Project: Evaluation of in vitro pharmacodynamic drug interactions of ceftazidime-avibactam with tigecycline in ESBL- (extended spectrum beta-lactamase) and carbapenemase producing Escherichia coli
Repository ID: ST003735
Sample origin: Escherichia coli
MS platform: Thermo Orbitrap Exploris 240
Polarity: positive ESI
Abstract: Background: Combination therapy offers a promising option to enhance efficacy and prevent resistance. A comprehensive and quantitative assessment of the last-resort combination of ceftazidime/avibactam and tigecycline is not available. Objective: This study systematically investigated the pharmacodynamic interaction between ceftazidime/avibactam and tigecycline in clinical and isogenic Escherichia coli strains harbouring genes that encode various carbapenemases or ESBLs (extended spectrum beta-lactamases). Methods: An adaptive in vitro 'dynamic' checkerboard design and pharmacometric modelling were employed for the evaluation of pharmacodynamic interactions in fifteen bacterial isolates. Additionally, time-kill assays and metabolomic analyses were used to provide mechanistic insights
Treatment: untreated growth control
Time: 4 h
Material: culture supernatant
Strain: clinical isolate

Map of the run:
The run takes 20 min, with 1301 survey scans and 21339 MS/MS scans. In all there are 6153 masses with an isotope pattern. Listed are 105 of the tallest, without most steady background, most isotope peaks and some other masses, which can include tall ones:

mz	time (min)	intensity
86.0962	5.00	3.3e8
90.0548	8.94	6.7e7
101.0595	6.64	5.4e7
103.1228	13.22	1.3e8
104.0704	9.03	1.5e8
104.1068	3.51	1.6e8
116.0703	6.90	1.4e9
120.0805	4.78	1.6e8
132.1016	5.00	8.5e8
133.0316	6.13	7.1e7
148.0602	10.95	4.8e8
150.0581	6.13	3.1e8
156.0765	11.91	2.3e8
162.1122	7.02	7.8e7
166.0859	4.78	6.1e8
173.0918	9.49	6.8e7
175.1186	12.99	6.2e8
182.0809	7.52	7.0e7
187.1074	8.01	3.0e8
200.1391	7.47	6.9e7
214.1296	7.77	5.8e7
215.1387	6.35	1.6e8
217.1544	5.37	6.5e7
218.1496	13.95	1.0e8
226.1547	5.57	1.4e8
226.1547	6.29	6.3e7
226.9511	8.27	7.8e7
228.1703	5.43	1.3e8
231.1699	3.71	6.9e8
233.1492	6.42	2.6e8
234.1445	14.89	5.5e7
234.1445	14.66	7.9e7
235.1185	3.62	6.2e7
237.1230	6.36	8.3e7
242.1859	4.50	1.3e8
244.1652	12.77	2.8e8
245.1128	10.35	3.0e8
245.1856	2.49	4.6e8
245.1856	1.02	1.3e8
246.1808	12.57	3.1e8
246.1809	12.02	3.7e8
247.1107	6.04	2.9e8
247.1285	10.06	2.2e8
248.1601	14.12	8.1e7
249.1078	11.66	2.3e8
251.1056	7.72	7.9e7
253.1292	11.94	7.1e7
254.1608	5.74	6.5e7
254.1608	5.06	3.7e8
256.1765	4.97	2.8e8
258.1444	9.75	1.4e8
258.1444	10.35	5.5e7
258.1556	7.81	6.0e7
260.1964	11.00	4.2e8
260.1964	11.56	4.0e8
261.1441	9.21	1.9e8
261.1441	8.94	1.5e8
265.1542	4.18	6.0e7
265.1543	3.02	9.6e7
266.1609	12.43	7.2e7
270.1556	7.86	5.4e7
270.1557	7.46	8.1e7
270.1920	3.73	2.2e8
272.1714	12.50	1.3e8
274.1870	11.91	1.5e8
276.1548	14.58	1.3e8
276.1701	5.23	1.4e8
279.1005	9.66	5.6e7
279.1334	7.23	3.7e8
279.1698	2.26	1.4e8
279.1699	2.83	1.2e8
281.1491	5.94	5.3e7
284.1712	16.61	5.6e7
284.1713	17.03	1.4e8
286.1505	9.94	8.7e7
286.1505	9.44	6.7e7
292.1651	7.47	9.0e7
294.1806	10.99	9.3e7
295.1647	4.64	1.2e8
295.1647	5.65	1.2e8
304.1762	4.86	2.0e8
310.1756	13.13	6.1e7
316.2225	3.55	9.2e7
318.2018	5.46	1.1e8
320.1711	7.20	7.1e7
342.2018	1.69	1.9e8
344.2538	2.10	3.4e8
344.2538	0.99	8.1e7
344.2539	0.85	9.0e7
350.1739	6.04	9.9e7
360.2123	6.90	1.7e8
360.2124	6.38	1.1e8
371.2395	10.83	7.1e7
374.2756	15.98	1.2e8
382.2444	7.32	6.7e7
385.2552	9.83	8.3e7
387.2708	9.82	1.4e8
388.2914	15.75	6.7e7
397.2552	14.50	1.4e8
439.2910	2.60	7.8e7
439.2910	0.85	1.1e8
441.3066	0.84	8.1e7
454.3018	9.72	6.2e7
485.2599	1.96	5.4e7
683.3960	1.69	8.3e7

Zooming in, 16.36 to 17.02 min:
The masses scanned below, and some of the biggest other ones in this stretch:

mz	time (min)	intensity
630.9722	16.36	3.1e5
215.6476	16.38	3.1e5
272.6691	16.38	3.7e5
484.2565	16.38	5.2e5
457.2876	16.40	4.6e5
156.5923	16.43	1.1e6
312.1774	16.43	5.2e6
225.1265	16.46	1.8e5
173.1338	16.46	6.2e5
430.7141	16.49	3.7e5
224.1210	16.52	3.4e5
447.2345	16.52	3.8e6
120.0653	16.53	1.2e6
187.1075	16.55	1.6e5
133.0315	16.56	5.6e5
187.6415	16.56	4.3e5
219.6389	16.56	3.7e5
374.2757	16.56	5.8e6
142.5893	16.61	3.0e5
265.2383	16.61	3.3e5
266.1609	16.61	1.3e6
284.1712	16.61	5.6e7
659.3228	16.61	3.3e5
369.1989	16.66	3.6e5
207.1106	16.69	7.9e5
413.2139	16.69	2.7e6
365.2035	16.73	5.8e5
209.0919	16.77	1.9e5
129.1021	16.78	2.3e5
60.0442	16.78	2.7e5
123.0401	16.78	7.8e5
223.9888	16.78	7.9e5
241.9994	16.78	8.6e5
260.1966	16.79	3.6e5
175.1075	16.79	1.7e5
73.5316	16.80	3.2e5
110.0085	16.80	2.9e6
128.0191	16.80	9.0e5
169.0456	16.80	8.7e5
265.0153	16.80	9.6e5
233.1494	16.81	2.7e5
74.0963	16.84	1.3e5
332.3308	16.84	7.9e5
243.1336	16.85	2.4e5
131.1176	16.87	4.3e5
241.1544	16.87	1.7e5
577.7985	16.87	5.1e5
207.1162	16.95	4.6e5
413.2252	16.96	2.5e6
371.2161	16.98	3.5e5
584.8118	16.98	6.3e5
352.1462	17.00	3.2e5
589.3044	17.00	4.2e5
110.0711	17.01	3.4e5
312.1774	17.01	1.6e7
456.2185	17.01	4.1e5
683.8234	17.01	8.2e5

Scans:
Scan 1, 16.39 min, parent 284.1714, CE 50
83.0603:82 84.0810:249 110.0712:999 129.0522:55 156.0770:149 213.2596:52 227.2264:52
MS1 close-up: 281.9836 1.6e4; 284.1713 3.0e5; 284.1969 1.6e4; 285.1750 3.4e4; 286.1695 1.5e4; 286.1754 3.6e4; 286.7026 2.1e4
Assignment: [M+H]+ of C12H21N5O3; probably lysylhistidine, NCCCCC(N)C(=O)NC(Cc1cnc[nH]1)C(=O)O or a near isomer. Likely class: Carboxylic acids and derivatives.
Fragment ions:
- 83.0603: C4H7N2+
- 84.0810: C5H10N+
- 110.0712: C5H8N3+
- 156.0770: C6H10N3O2+

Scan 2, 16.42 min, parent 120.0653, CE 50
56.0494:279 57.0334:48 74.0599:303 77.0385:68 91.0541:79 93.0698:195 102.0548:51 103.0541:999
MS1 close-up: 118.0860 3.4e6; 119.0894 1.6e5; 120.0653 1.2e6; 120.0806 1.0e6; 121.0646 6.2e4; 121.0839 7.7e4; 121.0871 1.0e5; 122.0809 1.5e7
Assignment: The ion is C4H10NO3+.

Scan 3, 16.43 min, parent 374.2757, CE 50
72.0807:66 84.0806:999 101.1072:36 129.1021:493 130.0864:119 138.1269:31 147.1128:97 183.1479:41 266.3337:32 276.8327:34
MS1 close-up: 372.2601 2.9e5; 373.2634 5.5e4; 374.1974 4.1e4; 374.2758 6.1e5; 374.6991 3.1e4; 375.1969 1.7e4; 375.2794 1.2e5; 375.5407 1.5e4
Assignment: Tentatively lysylvalyllysine, CC(C)C(NC(=O)C(N)CCCCN)C(=O)NC(CCCCN)C(=O)O or a related isomer (C17H35N5O4, [M+H]+). Likely class: Polypeptides.
Fragment ions:
- 72.0807: C4H10N+
- 84.0806: C5H10N+
- 129.1021: C6H13N2O+
- 130.0864: C6H12NO2+
- 147.1128: C6H15N2O2+

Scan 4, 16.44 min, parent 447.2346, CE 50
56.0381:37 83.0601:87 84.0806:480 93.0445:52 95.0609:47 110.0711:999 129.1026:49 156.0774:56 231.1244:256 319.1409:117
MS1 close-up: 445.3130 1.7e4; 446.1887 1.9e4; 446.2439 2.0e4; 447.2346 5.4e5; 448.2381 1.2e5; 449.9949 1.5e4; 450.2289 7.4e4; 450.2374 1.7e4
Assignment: [M+H]+ of C21H30N6O5; probably NCCCCC(N)C(=O)NC(Cc1cnc[nH]1)C(=O)NC(Cc1ccc(O)cc1)C(=O)O or a near isomer. Likely class: Polypeptides.
Fragment ions:
- 83.0601: C4H7N2+
- 84.0806: C5H10N+
- 93.0445: C5H5N2+
- 95.0609: C5H7N2+
- 110.0711: C5H8N3+
- 129.1026: C6H13N2O+
- 156.0774: C6H10N3O2+
- 231.1244: C12H15N4O+
- 319.1409: C17H21NO5+•

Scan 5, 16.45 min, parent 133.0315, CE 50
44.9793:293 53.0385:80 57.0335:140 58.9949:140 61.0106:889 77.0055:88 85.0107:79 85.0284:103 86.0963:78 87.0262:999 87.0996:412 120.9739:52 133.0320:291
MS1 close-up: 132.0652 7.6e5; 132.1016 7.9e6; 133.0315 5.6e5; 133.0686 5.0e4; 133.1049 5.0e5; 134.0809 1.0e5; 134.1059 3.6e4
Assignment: C5H9O2S+; most likely C5H8O2S as [M+H]+. No structure assigned. The spectrum may be mixed.
Chance of each structure for C5H8O2S [M+H]+:
- 3-methylsulfanyloxolan-2-one, CSC1CCOC1=O 19%
- none of these 81%
Fragment ions:
- 44.9793: CHS+ (loss of C4H8O2)
- 53.0385: C4H5+ (loss of CH4O2S)
- 57.0335: C3H5O+ (loss of C2H4OS)
- 58.9949: C2H3S+ (loss of C3H6O2)
- 61.0106: C2H5S+ (loss of C3H4O2)
- 77.0055: C2H5OS+ (loss of C3H4O)
- 85.0107: C4H5S+ (loss of CH4O2)
- 85.0284: C4H5O2+ (loss of CH4S)
- 87.0262: C4H7S+ (loss of CH2O2)
- 133.0320: C5H9O2S+ (precursor)

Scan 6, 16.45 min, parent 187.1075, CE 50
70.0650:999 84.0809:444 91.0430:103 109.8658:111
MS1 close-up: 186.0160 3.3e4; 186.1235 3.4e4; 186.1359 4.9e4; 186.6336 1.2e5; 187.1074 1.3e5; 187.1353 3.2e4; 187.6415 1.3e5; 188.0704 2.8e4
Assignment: C8H15N2O3+; most likely C8H14N2O3 as [M+H]+. No structure assigned. The spectrum may be mixed.
Chance of each structure for C8H14N2O3 [M+H]+:
- Alanyl-proline, CC(N)C(=O)N1CCCC1C(=O)O 35%
- none of these 65%
Fragment ions:
- 70.0650: C4H8N+
- 84.0809: C5H10N+

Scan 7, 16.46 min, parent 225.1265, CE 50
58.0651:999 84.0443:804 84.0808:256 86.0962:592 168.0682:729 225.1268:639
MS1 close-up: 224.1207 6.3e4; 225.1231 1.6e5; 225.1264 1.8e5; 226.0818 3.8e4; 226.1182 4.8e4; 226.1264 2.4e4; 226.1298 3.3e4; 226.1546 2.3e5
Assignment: Tentative composition C8H21N2O3S+.
Chance of each structure for C8H21N2O3S [M]+:
- 3-aminopropyl-dimethyl-(3-sulfopropyl)azanium, C[N+](C)(CCCN)CCCS(=O)(=O)O 24%
- none of these 76%
Fragment ions:
- 58.0651: C3H8N+
- 84.0443: C4H6NO+
- 84.0808: C5H10N+
- 86.0962: C5H12N+
- 168.0682: C5H14NO3S+ (loss of C3H7N)
- 225.1268: C8H21N2O3S+ (precursor)

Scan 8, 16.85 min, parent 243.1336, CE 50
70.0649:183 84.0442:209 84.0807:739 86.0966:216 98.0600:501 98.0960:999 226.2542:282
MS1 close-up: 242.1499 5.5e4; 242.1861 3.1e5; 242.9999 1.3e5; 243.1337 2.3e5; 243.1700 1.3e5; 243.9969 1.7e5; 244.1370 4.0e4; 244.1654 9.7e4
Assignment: The ion is C11H19N2O4+.
Fragment ions:
- 70.0649: C4H8N+
- 84.0442: C4H6NO+
- 84.0807: C5H10N+
- 86.0966: C5H12N+
- 98.0600: C5H8NO+
- 98.0960: C6H12N+

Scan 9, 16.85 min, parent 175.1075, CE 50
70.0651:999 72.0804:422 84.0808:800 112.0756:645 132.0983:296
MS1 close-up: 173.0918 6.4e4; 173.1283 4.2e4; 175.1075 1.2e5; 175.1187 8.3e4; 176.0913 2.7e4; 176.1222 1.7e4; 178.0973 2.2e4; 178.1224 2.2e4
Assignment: The ion is C7H15N2O3+. Likely class: Carboxylic acids and derivatives.
Chance of each structure for C7H14N2O3 [M+H]+:
- N-epsilon-Formyl-L-lysine, NC(CCCCNC=O)C(=O)O 20%
- none of these 80%
Fragment ions:
- 70.0651: C4H8N+
- 72.0804: C4H10N+
- 84.0808: C5H10N+ (loss of C2H5NO3)
- 112.0756: C6H10NO+ (loss of CH5NO2)

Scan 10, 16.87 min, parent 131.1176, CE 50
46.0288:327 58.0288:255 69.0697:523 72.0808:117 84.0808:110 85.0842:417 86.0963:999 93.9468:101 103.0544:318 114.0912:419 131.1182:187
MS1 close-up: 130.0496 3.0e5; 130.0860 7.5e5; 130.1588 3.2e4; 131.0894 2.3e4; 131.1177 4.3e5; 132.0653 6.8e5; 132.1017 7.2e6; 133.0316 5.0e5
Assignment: C6H15N2O+; most likely C6H14N2O as [M+H]+. No structure assigned. Likely class: Carboxylic acids and derivatives.
Chance of each structure for C6H14N2O [M+H]+:
- N-(5-aminopentyl)formamide, NCCCCCNC=O 45%
- none of these 55%
Fragment ions:
- 46.0288: CH4NO+ (loss of C5H11N)
- 58.0288: C2H4NO+ (loss of C4H11N)
- 69.0697: C5H9+ (loss of CH6N2O)
- 72.0808: C4H10N+ (loss of C2H5NO)
- 84.0808: C5H10N+ (loss of CH5NO)
- 86.0963: C5H12N+ (loss of CH3NO)
- 114.0912: C6H12NO+ (loss of NH3)
- 131.1182: C6H15N2O+ (precursor)

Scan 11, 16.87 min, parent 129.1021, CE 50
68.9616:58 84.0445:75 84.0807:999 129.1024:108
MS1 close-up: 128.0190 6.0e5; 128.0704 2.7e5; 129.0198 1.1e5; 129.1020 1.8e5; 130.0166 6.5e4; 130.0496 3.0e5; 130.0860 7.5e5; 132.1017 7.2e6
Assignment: The ion is C6H13N2O+. Likely class: Carboxylic acids and derivatives. May be an in-source fragment.
Fragment ions:
- 84.0445: C4H6NO+ (loss of C2H7N)
- 84.0807: C5H10N+ (loss of CH3NO)
- 129.1024: C6H13N2O+ (precursor)

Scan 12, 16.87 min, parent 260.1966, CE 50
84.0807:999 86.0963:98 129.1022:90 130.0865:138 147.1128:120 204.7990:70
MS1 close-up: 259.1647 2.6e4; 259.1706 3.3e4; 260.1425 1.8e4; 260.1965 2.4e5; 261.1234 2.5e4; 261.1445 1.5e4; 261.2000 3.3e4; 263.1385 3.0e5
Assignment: [M+H]+, C12H25N3O3, CC(C)CC(NC(=O)C(N)CCCCN)C(=O)O, H-Lys-Leu-OH [level 2] No standard was run, so an isomer is possible. Class: Organic acids and derivatives / Carboxylic acids and derivatives.
Fragment ions:
- 84.0807: C5H10N+
- 86.0963: C5H12N+
- 129.1022: C6H13N2O+
- 130.0865: C6H12NO2+
- 147.1128: C6H15N2O2+

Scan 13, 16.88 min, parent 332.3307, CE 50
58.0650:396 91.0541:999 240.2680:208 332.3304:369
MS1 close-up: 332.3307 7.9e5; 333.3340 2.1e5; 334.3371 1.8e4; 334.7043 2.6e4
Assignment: [M]+ of C23H42N: Benzyl-dimethyl-tetradecylammonium, CCCCCCCCCCCCCC[N+](C)(C)Cc1ccccc1, or an isomer much like it. Likely class: Benzene and substituted derivatives.
Fragment ions:
- 58.0650: C3H8N+
- 91.0541: C7H7+
- 240.2680: C16H34N+ (loss of C7H8)
- 332.3304: C23H42N+ (precursor)

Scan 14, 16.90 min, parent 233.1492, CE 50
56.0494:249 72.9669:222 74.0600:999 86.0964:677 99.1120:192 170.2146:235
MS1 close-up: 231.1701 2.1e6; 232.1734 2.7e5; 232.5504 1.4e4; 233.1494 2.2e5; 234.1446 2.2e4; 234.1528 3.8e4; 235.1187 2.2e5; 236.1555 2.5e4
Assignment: C10H21N2O4+; most likely C10H20N2O4 as [M+H]+. No structure assigned. Likely class: Carboxylic acids and derivatives.
Chance of each structure for C10H20N2O4 [M+H]+:
- Threonylleucine, CC(C)CC(NC(=O)C(N)C(C)O)C(=O)O 11%
- Thr-Ile, CCC(C)C(NC(=O)C(N)C(C)O)C(=O)O 5%
- none of these 84%
Fragment ions:
- 56.0494: C3H6N+
- 74.0600: C3H8NO+
- 86.0964: C5H12N+

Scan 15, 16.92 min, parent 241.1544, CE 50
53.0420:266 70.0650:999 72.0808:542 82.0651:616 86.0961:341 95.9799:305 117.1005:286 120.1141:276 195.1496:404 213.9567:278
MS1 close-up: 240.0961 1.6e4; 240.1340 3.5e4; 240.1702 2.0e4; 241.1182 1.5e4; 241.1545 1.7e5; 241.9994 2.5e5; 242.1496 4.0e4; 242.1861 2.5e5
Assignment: The ion is C12H21N2O3+.
Fragment ions:
- 70.0650: C4H8N+
- 72.0808: C4H10N+
- 82.0651: C5H8N+
- 86.0961: C5H12N+
- 195.1496: C11H19N2O+ (loss of CH2O2)

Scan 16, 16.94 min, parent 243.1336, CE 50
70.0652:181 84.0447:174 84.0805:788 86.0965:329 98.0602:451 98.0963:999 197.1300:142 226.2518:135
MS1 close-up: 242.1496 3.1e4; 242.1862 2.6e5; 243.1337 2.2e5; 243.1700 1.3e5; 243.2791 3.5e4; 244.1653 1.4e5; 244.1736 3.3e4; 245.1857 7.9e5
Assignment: The ion is C11H19N2O4+.
Fragment ions:
- 70.0652: C4H8N+
- 84.0447: C4H6NO+
- 84.0805: C5H10N+
- 86.0965: C5H12N+
- 98.0602: C5H8NO+
- 98.0963: C6H12N+

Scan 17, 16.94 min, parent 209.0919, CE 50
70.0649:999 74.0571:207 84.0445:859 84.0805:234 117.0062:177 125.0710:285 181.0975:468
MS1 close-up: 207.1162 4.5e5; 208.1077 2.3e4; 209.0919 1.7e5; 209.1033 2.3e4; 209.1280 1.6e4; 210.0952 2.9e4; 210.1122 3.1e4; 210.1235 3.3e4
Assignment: The ion is C10H13N2O3+. Likely class: Carboxylic acids and derivatives.
Chance of each structure:
- 1,7-diazatricyclo[7.3.0.03,7]dodecane-2,6,8-trione, O=C1C2CCC(=O)N2C(=O)C2CCCN12 as [M+H]+ 21%
- Cyclo(Pro-Glu), O=C(O)CCC1NC(=O)C2CCCN2C1=O as [M+H-H2O]+ 10%
- PyroGlu-Pro, O=C1CCC(C(=O)N2CCCC2C(=O)O)N1 as [M+H-H2O]+ 6%
- none of these 63%
Fragment ions:
- 70.0649: C4H8N+
- 84.0445: C4H6NO+
- 84.0805: C5H10N+
- 125.0710: C6H9N2O+ (loss of C4H4O2)
- 181.0975: C9H13N2O2+ (loss of CO)

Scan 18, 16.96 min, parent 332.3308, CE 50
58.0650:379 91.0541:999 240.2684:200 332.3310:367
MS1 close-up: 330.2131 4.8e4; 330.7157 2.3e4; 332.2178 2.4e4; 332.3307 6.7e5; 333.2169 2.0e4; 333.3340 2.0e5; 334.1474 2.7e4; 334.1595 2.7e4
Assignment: [M]+ of C23H42N: Benzyl-dimethyl-tetradecylammonium, CCCCCCCCCCCCCC[N+](C)(C)Cc1ccccc1, or an isomer much like it.
Fragment ions:
- 58.0650: C3H8N+
- 91.0541: C7H7+
- 240.2684: C16H34N+ (loss of C7H8)
- 332.3310: C23H42N+ (precursor)

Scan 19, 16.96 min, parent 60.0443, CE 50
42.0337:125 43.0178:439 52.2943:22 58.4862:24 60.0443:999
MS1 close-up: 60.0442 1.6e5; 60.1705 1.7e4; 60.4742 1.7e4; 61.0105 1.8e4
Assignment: Tentatively Acetamide, CC(N)=O or a related isomer (C2H5NO, [M+H]+). Likely class: Carboximidic acids and derivatives.
Chance of each structure for C2H5NO [M+H]+:
- Acetamide, CC(N)=O 48%
- none of these 52%
Fragment ions:
- 42.0337: C2H4N+ (loss of H2O)
- 43.0178: C2H3O+ (loss of NH3)
- 60.0443: C2H6NO+ (precursor)

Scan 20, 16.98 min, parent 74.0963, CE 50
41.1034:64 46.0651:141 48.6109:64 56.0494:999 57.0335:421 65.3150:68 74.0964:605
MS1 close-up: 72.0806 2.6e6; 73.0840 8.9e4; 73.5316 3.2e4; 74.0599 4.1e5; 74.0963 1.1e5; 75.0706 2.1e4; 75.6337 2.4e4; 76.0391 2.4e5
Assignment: C4H12N+; most likely C4H11N as [M+H]+. No structure assigned. The spectrum may be mixed.

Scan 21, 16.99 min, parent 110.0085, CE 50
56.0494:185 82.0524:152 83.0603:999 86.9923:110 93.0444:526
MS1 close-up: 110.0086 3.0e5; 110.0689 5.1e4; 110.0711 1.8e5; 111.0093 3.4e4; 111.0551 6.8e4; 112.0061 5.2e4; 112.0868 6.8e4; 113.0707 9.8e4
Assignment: Likely magnesium adduct ion: MgC3H4NO2+. A better scan would help confirm this.

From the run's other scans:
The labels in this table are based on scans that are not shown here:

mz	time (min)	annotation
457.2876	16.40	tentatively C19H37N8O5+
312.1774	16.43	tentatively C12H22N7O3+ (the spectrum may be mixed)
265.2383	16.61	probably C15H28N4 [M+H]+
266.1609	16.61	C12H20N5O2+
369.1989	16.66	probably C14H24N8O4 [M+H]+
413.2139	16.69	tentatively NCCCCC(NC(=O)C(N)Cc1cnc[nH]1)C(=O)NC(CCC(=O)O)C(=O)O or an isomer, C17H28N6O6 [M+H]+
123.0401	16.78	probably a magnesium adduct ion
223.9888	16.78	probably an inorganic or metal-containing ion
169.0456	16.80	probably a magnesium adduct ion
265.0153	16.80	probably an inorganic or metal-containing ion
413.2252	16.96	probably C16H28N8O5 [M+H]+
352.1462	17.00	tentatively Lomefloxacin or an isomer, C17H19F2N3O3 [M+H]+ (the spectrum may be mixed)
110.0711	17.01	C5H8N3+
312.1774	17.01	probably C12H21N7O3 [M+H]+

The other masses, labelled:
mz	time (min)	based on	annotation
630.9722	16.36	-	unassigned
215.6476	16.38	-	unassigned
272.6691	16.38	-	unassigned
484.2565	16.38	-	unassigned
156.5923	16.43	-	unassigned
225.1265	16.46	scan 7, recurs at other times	tentatively C8H21N2O3S+ (perhaps background, or a peak's tail)
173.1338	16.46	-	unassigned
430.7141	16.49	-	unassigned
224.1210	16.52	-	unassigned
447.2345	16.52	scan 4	likely NCCCCC(N)C(=O)NC(Cc1cnc[nH]1)C(=O)NC(Cc1ccc(O)cc1)C(=O)O or an isomer, C21H30N6O5 [M+H]+
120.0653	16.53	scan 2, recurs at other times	probably C4H10NO3+ (perhaps background, or a peak's tail)
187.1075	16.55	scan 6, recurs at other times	probably C8H14N2O3 [M+H]+ (the spectrum may be mixed) (perhaps background, or a peak's tail)
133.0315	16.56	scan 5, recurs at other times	probably C5H8O2S [M+H]+ (the spectrum may be mixed) (perhaps background, or a peak's tail)
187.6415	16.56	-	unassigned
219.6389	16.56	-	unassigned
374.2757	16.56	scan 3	tentatively lysylvalyllysine or an isomer, C17H35N5O4 [M+H]+
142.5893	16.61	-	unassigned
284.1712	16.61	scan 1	likely lysylhistidine or an isomer, C12H21N5O3 [M+H]+
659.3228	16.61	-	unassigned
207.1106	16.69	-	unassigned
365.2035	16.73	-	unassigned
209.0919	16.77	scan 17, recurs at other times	C10H13N2O3+ (perhaps background, or a peak's tail)
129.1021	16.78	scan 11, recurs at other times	C6H13N2O+ (perhaps background, or a peak's tail)
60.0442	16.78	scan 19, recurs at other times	tentatively Acetamide or an isomer, C2H5NO [M+H]+ (perhaps background, or a peak's tail)
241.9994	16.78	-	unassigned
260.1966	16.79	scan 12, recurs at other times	putatively H-Lys-Leu-OH or an isomer, C12H25N3O3 [M+H]+ (perhaps background, or a peak's tail)
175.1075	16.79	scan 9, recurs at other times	C7H15N2O3+ (perhaps background, or a peak's tail)
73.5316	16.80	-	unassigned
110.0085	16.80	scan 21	probably a magnesium adduct ion
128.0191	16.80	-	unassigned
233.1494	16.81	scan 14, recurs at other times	probably C10H20N2O4 [M+H]+ (perhaps background, or a peak's tail)
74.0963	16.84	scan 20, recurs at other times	probably C4H11N [M+H]+ (the spectrum may be mixed) (perhaps background, or a peak's tail)
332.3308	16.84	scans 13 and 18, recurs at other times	Benzyl-dimethyl-tetradecylammonium or an isomer, C23H42N [M]+, usually a lab contaminant (perhaps background, or a peak's tail)
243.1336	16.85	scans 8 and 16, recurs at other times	C11H19N2O4+ (perhaps background, or a peak's tail)
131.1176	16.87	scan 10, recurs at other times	probably C6H14N2O [M+H]+ (perhaps background, or a peak's tail)
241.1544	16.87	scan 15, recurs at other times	C12H21N2O3+ (perhaps background, or a peak's tail)
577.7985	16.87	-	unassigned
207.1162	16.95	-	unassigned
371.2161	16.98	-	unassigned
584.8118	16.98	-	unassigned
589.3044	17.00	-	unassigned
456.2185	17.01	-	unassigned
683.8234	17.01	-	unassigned